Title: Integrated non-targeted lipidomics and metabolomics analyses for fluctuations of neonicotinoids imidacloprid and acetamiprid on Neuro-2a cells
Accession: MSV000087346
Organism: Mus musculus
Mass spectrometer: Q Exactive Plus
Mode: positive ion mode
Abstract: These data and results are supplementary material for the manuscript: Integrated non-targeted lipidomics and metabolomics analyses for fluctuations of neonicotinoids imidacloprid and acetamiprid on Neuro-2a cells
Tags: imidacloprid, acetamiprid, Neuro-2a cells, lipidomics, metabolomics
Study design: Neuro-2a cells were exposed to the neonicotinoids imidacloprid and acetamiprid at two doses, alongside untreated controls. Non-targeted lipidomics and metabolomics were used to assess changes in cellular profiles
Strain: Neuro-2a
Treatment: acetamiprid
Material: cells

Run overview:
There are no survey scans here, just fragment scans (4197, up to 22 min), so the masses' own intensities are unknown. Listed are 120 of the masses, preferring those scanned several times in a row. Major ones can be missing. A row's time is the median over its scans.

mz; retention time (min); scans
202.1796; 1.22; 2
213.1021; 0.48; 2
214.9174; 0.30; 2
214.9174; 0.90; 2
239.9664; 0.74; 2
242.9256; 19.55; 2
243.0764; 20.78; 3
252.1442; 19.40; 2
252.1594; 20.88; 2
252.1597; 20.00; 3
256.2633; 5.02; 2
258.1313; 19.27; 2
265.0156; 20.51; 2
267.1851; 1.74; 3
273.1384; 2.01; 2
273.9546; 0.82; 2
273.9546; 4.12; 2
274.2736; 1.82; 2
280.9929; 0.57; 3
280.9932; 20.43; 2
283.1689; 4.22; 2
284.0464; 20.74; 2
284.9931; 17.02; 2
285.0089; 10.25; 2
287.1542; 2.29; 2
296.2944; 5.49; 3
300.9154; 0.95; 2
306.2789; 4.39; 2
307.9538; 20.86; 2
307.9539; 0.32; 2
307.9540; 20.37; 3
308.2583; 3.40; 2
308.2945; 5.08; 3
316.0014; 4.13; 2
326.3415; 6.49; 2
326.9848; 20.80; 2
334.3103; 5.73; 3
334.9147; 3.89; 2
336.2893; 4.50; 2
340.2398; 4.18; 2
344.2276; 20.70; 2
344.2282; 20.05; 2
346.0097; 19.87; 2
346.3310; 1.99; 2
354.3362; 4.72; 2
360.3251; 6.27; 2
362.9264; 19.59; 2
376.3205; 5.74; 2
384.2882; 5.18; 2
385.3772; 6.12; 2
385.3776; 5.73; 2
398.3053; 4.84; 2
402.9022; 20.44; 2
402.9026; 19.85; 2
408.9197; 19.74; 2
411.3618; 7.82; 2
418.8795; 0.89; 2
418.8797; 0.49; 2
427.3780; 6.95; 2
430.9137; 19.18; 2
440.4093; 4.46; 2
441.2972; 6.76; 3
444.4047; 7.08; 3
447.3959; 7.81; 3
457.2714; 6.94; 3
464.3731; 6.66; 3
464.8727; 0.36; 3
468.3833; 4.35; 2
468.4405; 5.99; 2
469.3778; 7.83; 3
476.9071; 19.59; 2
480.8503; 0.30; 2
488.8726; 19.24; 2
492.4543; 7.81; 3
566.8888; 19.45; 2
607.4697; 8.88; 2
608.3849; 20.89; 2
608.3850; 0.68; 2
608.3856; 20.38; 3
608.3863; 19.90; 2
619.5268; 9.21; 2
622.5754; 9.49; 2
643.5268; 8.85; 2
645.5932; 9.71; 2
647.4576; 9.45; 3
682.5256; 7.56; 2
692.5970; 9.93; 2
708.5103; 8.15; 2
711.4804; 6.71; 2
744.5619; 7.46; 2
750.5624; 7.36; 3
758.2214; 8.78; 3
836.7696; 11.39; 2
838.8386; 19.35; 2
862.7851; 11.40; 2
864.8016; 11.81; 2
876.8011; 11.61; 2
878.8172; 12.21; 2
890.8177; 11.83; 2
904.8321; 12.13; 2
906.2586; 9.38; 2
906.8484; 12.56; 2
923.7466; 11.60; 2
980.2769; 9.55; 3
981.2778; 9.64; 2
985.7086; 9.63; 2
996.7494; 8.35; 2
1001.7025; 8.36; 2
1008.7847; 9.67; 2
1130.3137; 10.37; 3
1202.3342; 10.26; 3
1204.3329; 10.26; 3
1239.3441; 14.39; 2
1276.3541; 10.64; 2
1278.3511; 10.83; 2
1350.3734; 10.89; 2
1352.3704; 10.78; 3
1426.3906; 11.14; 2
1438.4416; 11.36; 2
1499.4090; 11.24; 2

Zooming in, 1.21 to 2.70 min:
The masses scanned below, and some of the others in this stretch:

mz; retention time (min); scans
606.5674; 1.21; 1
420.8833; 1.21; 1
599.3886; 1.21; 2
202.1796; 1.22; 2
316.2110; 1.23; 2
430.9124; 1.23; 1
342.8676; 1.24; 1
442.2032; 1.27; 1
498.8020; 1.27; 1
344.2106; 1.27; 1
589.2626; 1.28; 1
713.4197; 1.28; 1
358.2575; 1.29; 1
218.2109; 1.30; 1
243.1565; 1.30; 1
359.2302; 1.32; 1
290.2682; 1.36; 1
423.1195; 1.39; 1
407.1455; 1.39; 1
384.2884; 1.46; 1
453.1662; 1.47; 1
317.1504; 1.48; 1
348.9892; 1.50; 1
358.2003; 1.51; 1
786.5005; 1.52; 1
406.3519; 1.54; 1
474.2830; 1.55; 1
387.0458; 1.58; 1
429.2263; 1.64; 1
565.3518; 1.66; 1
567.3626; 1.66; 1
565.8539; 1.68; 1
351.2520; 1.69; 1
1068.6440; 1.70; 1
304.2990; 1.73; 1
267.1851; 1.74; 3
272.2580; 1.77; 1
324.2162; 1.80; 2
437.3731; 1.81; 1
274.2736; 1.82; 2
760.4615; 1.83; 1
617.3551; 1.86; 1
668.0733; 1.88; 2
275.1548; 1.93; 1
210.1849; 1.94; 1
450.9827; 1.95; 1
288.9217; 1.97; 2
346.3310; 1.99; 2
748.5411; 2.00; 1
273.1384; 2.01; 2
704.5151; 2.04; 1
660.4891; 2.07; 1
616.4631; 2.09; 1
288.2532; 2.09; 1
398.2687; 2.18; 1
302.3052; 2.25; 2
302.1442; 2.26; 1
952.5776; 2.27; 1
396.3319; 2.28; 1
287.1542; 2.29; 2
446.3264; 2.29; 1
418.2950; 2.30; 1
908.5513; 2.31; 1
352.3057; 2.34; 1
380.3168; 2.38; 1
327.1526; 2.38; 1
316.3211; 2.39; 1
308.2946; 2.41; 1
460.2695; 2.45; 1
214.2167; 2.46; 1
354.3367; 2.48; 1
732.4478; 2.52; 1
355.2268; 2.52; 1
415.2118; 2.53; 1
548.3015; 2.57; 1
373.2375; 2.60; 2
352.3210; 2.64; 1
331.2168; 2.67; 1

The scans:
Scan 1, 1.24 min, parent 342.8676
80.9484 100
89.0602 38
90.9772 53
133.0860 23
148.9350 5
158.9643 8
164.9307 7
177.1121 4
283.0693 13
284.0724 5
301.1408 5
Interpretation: By mass alone: 133.0860 C6H13O3+, 89.0602 C4H9O2+. Commonly read as 133.0860 (polyethylene glycol unit), 89.0602 (polyethylene glycol unit), though other structures fit. No confident formula. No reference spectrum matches.

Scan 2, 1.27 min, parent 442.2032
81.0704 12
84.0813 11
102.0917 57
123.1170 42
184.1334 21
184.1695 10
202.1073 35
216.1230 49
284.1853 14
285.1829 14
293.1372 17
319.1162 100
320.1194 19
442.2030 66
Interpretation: By mass alone: 102.0917 C5H12NO+, 84.0813 C5H10N+, 81.0704 C6H9+. No confident formula. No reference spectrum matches.

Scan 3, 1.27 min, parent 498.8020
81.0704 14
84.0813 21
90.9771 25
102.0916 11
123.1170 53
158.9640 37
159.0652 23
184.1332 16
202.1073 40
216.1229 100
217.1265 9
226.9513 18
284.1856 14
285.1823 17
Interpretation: By mass alone: 102.0916 C5H12NO+, 84.0813 C5H10N+, 81.0704 C6H9+. Commonly read as 84.0813 (lysine or pipecolate immonium), though other structures fit. No confident formula. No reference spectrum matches.

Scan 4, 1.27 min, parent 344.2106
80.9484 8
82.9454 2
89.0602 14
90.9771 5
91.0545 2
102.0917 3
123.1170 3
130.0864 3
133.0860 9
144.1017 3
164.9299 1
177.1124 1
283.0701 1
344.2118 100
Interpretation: By mass alone: 133.0860 C6H13O3+, 130.0864 C6H12NO2+, 102.0917 C5H12NO+, 91.0545 C7H7+, 89.0602 C4H9O2+. Commonly read as 133.0860 (polyethylene glycol unit), 89.0602 (polyethylene glycol unit), though other structures fit. No confident formula. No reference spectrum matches.

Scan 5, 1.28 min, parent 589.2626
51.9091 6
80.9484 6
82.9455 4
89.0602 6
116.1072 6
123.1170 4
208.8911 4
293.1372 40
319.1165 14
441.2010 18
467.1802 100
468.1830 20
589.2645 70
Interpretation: By mass alone: 116.1072 C6H14NO+, 89.0602 C4H9O2+. No confident formula. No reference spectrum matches.

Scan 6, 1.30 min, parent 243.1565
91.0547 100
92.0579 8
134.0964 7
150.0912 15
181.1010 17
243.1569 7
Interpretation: Best ion formula, uncertain: C16H20NO+. What was isolated is the M+1 isotope of that ion. Estimated probability 0.85.

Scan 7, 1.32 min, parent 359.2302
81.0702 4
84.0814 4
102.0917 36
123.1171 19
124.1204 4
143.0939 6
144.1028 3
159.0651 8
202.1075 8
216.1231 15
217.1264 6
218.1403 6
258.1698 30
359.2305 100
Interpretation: By mass alone: 144.1028 C7H14NO2+, 102.0917 C5H12NO+, 84.0814 C5H10N+, 81.0702 C6H9+. No confident formula. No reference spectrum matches.

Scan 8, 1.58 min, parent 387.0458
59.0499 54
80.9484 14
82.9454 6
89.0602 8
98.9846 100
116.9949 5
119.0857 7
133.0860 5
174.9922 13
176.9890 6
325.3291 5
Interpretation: By mass alone: 119.0857 C9H11+, 89.0602 C4H9O2+, 59.0499 C3H7O+. Candidate ion formulas, none certain: C11H17KN4O7P+, score 0.09. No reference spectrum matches.

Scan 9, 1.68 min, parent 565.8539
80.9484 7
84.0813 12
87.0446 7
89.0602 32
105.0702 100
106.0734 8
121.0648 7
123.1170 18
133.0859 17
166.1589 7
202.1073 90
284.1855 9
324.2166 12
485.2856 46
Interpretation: By mass alone: 166.1589 C11H20N+, 105.0702 C8H9+, 89.0602 C4H9O2+, 87.0446 C4H7O2+, 84.0813 C5H10N+. Commonly read as 89.0602 (polyethylene glycol unit), though other structures fit. No confident formula. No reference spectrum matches.

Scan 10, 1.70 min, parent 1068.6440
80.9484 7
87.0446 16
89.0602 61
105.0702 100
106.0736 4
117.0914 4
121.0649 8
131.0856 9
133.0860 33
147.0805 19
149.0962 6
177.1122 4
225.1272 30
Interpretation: By mass alone: 133.0860 C6H13O3+, 131.0856 C10H11+, 121.0649 C8H9O+, 105.0702 C8H9+, 89.0602 C4H9O2+, 87.0446 C4H7O2+. Commonly read as 133.0860 (polyethylene glycol unit), 89.0602 (polyethylene glycol unit), though other structures fit. No confident formula. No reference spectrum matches.

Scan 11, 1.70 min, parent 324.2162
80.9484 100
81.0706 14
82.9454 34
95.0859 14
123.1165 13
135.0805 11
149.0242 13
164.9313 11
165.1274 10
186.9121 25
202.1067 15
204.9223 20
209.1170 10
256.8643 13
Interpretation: Best ion formula, uncertain: C18H30NO4+. Some main peaks are unassigned, so the spectrum may be mixed.

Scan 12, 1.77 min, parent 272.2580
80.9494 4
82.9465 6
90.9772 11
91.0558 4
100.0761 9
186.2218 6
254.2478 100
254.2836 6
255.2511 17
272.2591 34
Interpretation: Best ion formula, uncertain: C16H34NO2+. This ion alone may not settle the call. Estimated probability 0.66.
Annotated peaks: 272.2591 = precursor; 254.2478 = C16H32NO+ (H2O lost); 186.2218 = C12H28N+ (C4H6O2 lost); 100.0761 = C5H10NO+ (C11H24O lost)

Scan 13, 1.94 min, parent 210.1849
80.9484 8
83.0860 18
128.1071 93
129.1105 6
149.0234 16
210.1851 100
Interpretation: Ion C13H24NO+, likely [M+H]+ of C13H23NO; structure open. Estimated probability 0.83.
Annotated peaks: 210.1851 = precursor; 128.1071 = C7H14NO+ (C6H10 lost); 83.0860 = C6H11+ (C7H13NO lost)

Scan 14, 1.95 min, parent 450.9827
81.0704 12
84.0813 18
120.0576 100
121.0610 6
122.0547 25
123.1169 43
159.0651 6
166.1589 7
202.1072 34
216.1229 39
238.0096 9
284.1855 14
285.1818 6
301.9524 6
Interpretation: By mass alone: 166.1589 C11H20N+, 84.0813 C5H10N+, 81.0704 C6H9+. Commonly read as 84.0813 (lysine or pipecolate immonium), though other structures fit. No confident formula. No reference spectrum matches.

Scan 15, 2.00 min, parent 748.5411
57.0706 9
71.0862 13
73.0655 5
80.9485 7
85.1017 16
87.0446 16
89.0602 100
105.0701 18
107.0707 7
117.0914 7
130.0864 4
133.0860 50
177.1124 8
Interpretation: Tentatively CCCCCCCCCCOCCOCCOCCOCCOCCOCCOCCOCCOCCOCCOCCOCCOCCO or a related isomer (C36H74O14, [M+NH4]+). Estimated probability 0.59.
Annotated peaks: 177.1124 = C8H17O4+; 133.0860 = C6H13O3+; 117.0914 = C6H13O2+; 107.0707 = C4H11O3+; 105.0701 = C8H9+; 89.0602 = C4H9O2+; 87.0446 = C4H7O2+; 85.1017 = C6H13+; 73.0655 = C4H9O+; 71.0862 = C5H11+; 57.0706 = C4H9+

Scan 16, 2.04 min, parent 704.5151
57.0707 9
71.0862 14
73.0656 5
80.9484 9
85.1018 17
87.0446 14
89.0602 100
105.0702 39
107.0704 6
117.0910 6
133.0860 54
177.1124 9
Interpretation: Tentatively CCCCCCCCCCOCCOCCOCCOCCOCCOCCOCCOCCOCCOCCOCCOCCO or a related isomer (C34H70O13, [M+NH4]+). Estimated probability 0.56.
Annotated peaks: 177.1124 = C8H17O4+; 133.0860 = C6H13O3+; 117.0910 = C6H13O2+; 107.0704 = C4H11O3+; 105.0702 = C8H9+; 89.0602 = C4H9O2+; 87.0446 = C4H7O2+; 85.1018 = C6H13+; 73.0656 = C4H9O+; 71.0862 = C5H11+; 57.0707 = C4H9+

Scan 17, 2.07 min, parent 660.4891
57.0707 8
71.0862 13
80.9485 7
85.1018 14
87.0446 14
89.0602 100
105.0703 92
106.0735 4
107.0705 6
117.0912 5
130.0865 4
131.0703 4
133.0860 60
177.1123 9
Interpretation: Tentatively CCCCCCCCCCOCCOCCOCCOCCOCCOCCOCCOCCOCCOCCOCCO or a related isomer (C32H66O12, [M+NH4]+). Estimated probability 0.57.
Annotated peaks: 177.1123 = C8H17O4+; 133.0860 = C6H13O3+; 131.0703 = C6H11O3+; 117.0912 = C6H13O2+; 107.0705 = C4H11O3+; 105.0703 = C8H9+; 89.0602 = C4H9O2+; 87.0446 = C4H7O2+; 85.1018 = C6H13+; 71.0862 = C5H11+; 57.0707 = C4H9+

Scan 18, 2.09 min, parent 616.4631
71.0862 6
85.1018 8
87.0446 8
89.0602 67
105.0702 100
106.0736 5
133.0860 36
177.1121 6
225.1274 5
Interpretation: Ion C30H66NO11+, likely [M+NH4]+ of C30H62O11; structure open. Estimated probability 0.74.
Annotated peaks: 225.1274 = C16H17O+; 177.1121 = C8H17O4+; 133.0860 = C6H13O3+; 105.0702 = C8H9+; 89.0602 = C4H9O2+; 87.0446 = C4H7O2+; 85.1018 = C6H13+; 71.0862 = C5H11+
Possible structures for C30H62O11 [M+NH4]+ (probability): CCCCCCCCCCOCCOCCOCCOCCOCCOCCOCCOCCOCCOCCO: 21%; something else: 79%

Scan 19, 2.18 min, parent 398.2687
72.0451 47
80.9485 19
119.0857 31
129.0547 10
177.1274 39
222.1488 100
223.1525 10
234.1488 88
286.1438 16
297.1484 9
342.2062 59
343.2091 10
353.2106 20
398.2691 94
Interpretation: Ion C25H36NO3+, likely [M+H]+ of C25H35NO3; structure open. Estimated probability 0.88.
Annotated peaks: 398.2691 = precursor; 353.2106 = C23H29O3+ (C2H7N lost); 342.2062 = C21H28NO3+ (C4H8 lost); 297.1484 = C19H21O3+ (C6H15N lost); 286.1438 = C17H20NO3+ (C8H16 lost); 234.1488 = C14H20NO2+ (C11H16O lost); 222.1488 = C13H20NO2+ (C12H16O lost); 177.1274 = C12H17O+; 129.0547 = C6H9O3+; 119.0857 = C9H11+; 72.0451 = C3H6NO+

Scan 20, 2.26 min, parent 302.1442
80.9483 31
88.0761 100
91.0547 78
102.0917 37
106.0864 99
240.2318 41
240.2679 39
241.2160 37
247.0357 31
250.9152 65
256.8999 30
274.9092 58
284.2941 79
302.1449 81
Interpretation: By mass alone: 106.0864 C4H12NO2+, 102.0917 C5H12NO+, 91.0547 C7H7+, 88.0761 C4H10NO+. Commonly read as 91.0547 (benzyl or tropylium), though other structures fit. No confident formula. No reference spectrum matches.

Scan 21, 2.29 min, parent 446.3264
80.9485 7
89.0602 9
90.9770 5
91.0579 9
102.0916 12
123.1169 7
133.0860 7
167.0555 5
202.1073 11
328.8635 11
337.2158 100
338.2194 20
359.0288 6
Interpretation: Best ion formula, uncertain: C27H44NO4+. This spectrum alone may not be enough to confirm it. Some main peaks are unassigned, so the spectrum may be mixed.

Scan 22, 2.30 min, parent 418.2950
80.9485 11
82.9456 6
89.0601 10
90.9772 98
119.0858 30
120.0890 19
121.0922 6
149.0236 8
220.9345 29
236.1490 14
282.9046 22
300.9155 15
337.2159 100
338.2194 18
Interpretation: Best ion formula, uncertain: C25H40NO4+. Some main peaks are unassigned, so the spectrum may be mixed.

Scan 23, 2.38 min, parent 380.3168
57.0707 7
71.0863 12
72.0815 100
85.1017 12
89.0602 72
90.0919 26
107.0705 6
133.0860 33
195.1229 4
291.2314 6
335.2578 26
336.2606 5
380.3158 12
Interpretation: By mass alone: 107.0705 C4H11O3+, 90.0919 C4H12NO+, 89.0602 C4H9O2+, 85.1017 C6H13+, 72.0815 C4H10N+, 71.0863 C5H11+, 57.0707 C4H9+. Commonly read as 89.0602 (polyethylene glycol unit), though other structures fit. No confident formula. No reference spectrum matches.

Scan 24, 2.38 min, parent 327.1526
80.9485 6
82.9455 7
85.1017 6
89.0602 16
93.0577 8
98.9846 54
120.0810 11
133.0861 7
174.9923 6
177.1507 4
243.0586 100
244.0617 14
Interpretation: By mass alone: 133.0861 C6H13O3+, 120.0810 C8H10N+, 89.0602 C4H9O2+, 85.1017 C6H13+. Commonly read as 89.0602 (polyethylene glycol unit), though other structures fit. No confident formula. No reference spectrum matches.

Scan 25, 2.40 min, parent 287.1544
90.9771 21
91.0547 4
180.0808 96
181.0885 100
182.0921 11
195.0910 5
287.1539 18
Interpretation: Ion C20H19N2+, likely [M+H]+ of C20H18N2; structure open. Estimated probability 0.86.
Annotated peaks: 287.1539 = precursor; 181.0885 = C13H11N+•; 180.0808 = C13H10N+ (C7H9N lost); 91.0547 = C7H7+ (C13H12N2 lost)

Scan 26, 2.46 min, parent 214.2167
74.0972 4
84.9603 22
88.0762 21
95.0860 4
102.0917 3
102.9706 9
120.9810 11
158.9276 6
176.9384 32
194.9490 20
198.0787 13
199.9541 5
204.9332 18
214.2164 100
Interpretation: By mass alone: 102.0917 C5H12NO+, 88.0762 C4H10NO+, 74.0972 C4H12N+. No confident formula. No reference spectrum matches.

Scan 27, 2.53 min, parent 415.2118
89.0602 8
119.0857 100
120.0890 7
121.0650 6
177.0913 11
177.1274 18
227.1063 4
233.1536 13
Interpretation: Best ion formula, uncertain: C24H31O6+. Estimated probability 0.74.
Annotated peaks: 233.1536 = C15H21O2+ (C9H10O4 lost); 227.1063 = C15H15O2+ (C9H16O4 lost); 177.1274 = C12H17O+; 177.0913 = C11H13O2+; 121.0650 = C8H9O+; 119.0857 = C9H11+
Possible structures for C24H30O6 [M+H]+ (probability): Austinoneol, C=C1C2(C)CC3=C(C)C4(C=CC(=O)OC4(C)C)CCC3(C)C1(C(=O)OC)C(=O)C2O: 10%; something else: 90%

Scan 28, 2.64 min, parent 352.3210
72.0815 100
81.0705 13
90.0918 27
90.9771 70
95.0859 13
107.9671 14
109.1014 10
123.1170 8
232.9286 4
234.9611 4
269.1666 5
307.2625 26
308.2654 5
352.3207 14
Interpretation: Ion C22H42NO2+, likely [M+H]+ of C22H41NO2; structure open. Estimated probability 0.72.
Annotated peaks: 352.3207 = precursor; 307.2625 = C20H35O2+ (C2H7N lost); 109.1014 = C8H13+; 95.0859 = C7H11+; 90.0918 = C4H12NO+; 81.0705 = C6H9+; 72.0815 = C4H10N+

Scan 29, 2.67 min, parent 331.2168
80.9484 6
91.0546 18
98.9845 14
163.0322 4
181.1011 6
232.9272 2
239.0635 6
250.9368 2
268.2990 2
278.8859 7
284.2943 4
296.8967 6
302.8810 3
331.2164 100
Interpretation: Best ion formula, uncertain: C23H27N2+.

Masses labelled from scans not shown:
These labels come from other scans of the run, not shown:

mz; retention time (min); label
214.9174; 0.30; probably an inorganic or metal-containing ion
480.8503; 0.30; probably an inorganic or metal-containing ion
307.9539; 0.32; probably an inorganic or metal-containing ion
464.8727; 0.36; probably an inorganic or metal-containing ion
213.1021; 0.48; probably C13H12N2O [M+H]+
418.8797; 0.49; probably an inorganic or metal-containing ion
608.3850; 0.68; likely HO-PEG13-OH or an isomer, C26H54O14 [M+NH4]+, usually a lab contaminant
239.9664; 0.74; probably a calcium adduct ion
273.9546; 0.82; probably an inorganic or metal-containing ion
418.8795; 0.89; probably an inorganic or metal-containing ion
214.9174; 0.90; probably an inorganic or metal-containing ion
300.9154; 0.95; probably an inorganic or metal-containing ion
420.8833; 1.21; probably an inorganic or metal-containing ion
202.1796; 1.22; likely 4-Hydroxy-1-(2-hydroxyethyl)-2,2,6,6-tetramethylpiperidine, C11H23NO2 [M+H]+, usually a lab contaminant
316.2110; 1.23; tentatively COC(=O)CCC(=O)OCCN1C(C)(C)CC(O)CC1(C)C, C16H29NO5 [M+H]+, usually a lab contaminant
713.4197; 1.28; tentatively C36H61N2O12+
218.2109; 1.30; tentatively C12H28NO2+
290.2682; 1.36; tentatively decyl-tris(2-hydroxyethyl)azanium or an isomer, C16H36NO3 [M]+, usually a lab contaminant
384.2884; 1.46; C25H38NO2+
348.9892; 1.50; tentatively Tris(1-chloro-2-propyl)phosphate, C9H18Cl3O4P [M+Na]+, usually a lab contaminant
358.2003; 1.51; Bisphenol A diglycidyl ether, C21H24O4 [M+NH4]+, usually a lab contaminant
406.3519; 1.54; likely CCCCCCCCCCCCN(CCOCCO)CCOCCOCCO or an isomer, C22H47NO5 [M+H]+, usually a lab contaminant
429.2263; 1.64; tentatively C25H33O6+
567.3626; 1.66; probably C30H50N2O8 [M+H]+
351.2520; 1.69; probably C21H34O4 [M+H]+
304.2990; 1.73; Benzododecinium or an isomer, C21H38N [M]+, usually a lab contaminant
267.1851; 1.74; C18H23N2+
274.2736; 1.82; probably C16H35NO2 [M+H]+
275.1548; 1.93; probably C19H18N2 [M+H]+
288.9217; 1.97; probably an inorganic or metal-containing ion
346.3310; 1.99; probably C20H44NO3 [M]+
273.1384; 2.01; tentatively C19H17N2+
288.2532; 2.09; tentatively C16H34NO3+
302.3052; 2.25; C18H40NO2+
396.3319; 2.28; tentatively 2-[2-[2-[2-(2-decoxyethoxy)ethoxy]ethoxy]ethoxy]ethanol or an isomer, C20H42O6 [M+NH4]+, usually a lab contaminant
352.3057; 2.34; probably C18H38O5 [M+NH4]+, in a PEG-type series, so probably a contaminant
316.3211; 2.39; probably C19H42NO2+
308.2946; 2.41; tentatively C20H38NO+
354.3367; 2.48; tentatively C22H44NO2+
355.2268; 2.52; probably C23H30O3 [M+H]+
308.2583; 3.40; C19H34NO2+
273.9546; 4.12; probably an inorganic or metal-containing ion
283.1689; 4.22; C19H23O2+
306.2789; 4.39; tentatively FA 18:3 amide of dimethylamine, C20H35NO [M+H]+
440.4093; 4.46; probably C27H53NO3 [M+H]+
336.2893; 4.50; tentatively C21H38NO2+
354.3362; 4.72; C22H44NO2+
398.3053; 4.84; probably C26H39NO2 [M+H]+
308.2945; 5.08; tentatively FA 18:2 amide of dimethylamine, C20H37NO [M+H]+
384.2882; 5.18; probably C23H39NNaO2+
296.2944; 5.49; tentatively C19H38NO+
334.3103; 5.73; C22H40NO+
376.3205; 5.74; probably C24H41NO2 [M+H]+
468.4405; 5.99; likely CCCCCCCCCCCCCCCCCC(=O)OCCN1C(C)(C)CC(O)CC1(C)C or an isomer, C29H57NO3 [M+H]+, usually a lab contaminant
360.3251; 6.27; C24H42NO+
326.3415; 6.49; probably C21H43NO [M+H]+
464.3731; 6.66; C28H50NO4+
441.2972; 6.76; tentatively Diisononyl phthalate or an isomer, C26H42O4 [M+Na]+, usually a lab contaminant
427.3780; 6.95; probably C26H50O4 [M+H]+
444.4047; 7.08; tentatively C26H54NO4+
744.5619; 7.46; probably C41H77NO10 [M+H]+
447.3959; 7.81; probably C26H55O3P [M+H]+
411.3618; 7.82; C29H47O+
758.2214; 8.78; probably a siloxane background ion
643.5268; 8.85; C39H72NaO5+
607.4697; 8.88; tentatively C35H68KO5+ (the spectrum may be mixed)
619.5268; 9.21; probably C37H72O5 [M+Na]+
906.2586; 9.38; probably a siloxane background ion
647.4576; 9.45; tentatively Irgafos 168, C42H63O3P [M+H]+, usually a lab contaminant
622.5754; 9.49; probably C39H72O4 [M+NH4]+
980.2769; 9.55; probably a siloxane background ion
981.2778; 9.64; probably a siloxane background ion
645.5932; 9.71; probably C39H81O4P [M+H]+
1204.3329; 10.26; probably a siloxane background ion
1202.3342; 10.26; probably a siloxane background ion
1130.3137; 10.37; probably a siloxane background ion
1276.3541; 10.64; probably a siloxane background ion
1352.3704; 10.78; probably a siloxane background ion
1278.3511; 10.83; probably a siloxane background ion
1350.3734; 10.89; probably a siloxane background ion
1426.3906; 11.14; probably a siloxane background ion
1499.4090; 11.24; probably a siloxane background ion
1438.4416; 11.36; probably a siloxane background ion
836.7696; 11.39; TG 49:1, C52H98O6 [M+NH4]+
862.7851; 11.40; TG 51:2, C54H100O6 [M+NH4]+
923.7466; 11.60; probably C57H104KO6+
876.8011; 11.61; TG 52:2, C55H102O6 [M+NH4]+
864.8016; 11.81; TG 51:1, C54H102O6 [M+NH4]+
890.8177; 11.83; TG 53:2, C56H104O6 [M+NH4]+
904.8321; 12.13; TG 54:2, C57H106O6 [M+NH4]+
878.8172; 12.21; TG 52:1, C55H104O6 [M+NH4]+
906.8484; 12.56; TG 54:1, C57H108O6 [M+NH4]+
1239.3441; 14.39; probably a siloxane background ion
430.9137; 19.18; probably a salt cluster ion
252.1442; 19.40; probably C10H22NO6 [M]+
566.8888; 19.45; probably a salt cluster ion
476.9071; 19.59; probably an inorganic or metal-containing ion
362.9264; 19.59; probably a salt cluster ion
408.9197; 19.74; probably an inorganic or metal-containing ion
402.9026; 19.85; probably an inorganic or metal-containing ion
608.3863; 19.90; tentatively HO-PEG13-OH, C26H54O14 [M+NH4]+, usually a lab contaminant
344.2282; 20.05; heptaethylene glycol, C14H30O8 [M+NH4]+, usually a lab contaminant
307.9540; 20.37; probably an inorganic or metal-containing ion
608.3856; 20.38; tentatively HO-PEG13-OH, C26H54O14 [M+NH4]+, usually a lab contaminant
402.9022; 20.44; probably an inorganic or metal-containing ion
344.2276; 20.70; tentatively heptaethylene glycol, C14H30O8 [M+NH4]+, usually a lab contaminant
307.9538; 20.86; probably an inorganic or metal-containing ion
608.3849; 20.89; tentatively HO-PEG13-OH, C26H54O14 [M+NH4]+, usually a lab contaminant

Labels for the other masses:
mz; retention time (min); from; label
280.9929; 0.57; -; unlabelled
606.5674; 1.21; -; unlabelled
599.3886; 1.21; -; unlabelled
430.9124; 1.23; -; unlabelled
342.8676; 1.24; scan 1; unlabelled
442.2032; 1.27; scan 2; unlabelled
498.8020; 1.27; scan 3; unlabelled
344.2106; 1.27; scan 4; unlabelled
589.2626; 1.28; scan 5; unlabelled
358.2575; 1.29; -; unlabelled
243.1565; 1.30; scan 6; perhaps an isotope peak of C16H20NO+
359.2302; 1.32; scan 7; unlabelled
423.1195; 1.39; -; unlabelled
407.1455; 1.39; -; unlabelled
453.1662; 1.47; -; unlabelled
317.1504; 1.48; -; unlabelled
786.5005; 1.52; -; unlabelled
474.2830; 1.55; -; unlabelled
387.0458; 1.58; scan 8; unlabelled
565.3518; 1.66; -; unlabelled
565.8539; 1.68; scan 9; unlabelled
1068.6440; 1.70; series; probably an ethoxylated polymer, in a series with steps of C2H4O
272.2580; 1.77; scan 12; tentatively C16H34NO2+
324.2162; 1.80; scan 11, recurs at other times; tentatively C18H30NO4+ (the spectrum may be mixed) (perhaps background, or a peak's tail)
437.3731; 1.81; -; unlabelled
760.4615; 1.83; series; probably an ethoxylated polymer, in a series with steps of C2H4O
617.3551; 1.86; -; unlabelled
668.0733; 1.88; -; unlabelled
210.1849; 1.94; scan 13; probably C13H23NO [M+H]+
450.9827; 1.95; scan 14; unlabelled
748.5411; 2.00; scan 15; tentatively CCCCCCCCCCOCCOCCOCCOCCOCCOCCOCCOCCOCCOCCOCCOCCOCCO or an isomer, C36H74O14 [M+NH4]+, usually a lab contaminant
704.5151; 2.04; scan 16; tentatively CCCCCCCCCCOCCOCCOCCOCCOCCOCCOCCOCCOCCOCCOCCOCCO or an isomer, C34H70O13 [M+NH4]+, usually a lab contaminant
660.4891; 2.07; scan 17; tentatively CCCCCCCCCCOCCOCCOCCOCCOCCOCCOCCOCCOCCOCCOCCO or an isomer, C32H66O12 [M+NH4]+, usually a lab contaminant
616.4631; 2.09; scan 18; probably C30H62O11 [M+NH4]+, in a PEG-type series, so probably a contaminant
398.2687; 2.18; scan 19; probably C25H35NO3 [M+H]+
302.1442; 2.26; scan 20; unlabelled
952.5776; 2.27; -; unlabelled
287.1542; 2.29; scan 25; probably C20H18N2 [M+H]+
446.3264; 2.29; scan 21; tentatively C27H44NO4+ (the spectrum may be mixed)
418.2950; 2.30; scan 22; tentatively C25H40NO4+ (the spectrum may be mixed)
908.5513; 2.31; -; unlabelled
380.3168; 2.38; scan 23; unlabelled
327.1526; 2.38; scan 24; unlabelled
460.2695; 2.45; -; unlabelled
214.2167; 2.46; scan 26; unlabelled
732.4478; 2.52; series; probably an ethoxylated polymer, in a series with steps of C2H4O
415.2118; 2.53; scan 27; tentatively C24H31O6+
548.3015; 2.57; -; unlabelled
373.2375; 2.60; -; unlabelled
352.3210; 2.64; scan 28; probably C22H41NO2 [M+H]+
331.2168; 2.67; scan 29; tentatively C23H27N2+
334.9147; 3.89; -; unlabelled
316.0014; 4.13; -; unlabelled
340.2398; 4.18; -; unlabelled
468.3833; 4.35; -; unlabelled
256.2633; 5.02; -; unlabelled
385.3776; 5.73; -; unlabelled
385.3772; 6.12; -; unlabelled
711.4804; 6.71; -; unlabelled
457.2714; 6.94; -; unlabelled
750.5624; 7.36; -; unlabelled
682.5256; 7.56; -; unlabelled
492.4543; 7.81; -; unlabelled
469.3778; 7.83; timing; probably [M+Na]+ of the molecule that gives 447.3959 (C26H55O3P)
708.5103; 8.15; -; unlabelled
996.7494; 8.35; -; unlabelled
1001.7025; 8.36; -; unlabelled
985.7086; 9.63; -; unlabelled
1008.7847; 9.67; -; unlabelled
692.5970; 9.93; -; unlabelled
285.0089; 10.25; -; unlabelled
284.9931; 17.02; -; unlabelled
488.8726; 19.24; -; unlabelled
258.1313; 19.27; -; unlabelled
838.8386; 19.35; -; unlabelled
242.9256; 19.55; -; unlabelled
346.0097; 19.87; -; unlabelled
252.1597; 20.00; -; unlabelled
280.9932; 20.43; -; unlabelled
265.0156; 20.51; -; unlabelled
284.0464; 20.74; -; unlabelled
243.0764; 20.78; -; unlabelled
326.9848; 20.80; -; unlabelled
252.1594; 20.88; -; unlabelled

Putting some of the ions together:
- At 7.81 min, 2 masses probably come from one molecule, C26H55O3P: 447.3959 [M+H]+ and 469.3778 [M+Na]+.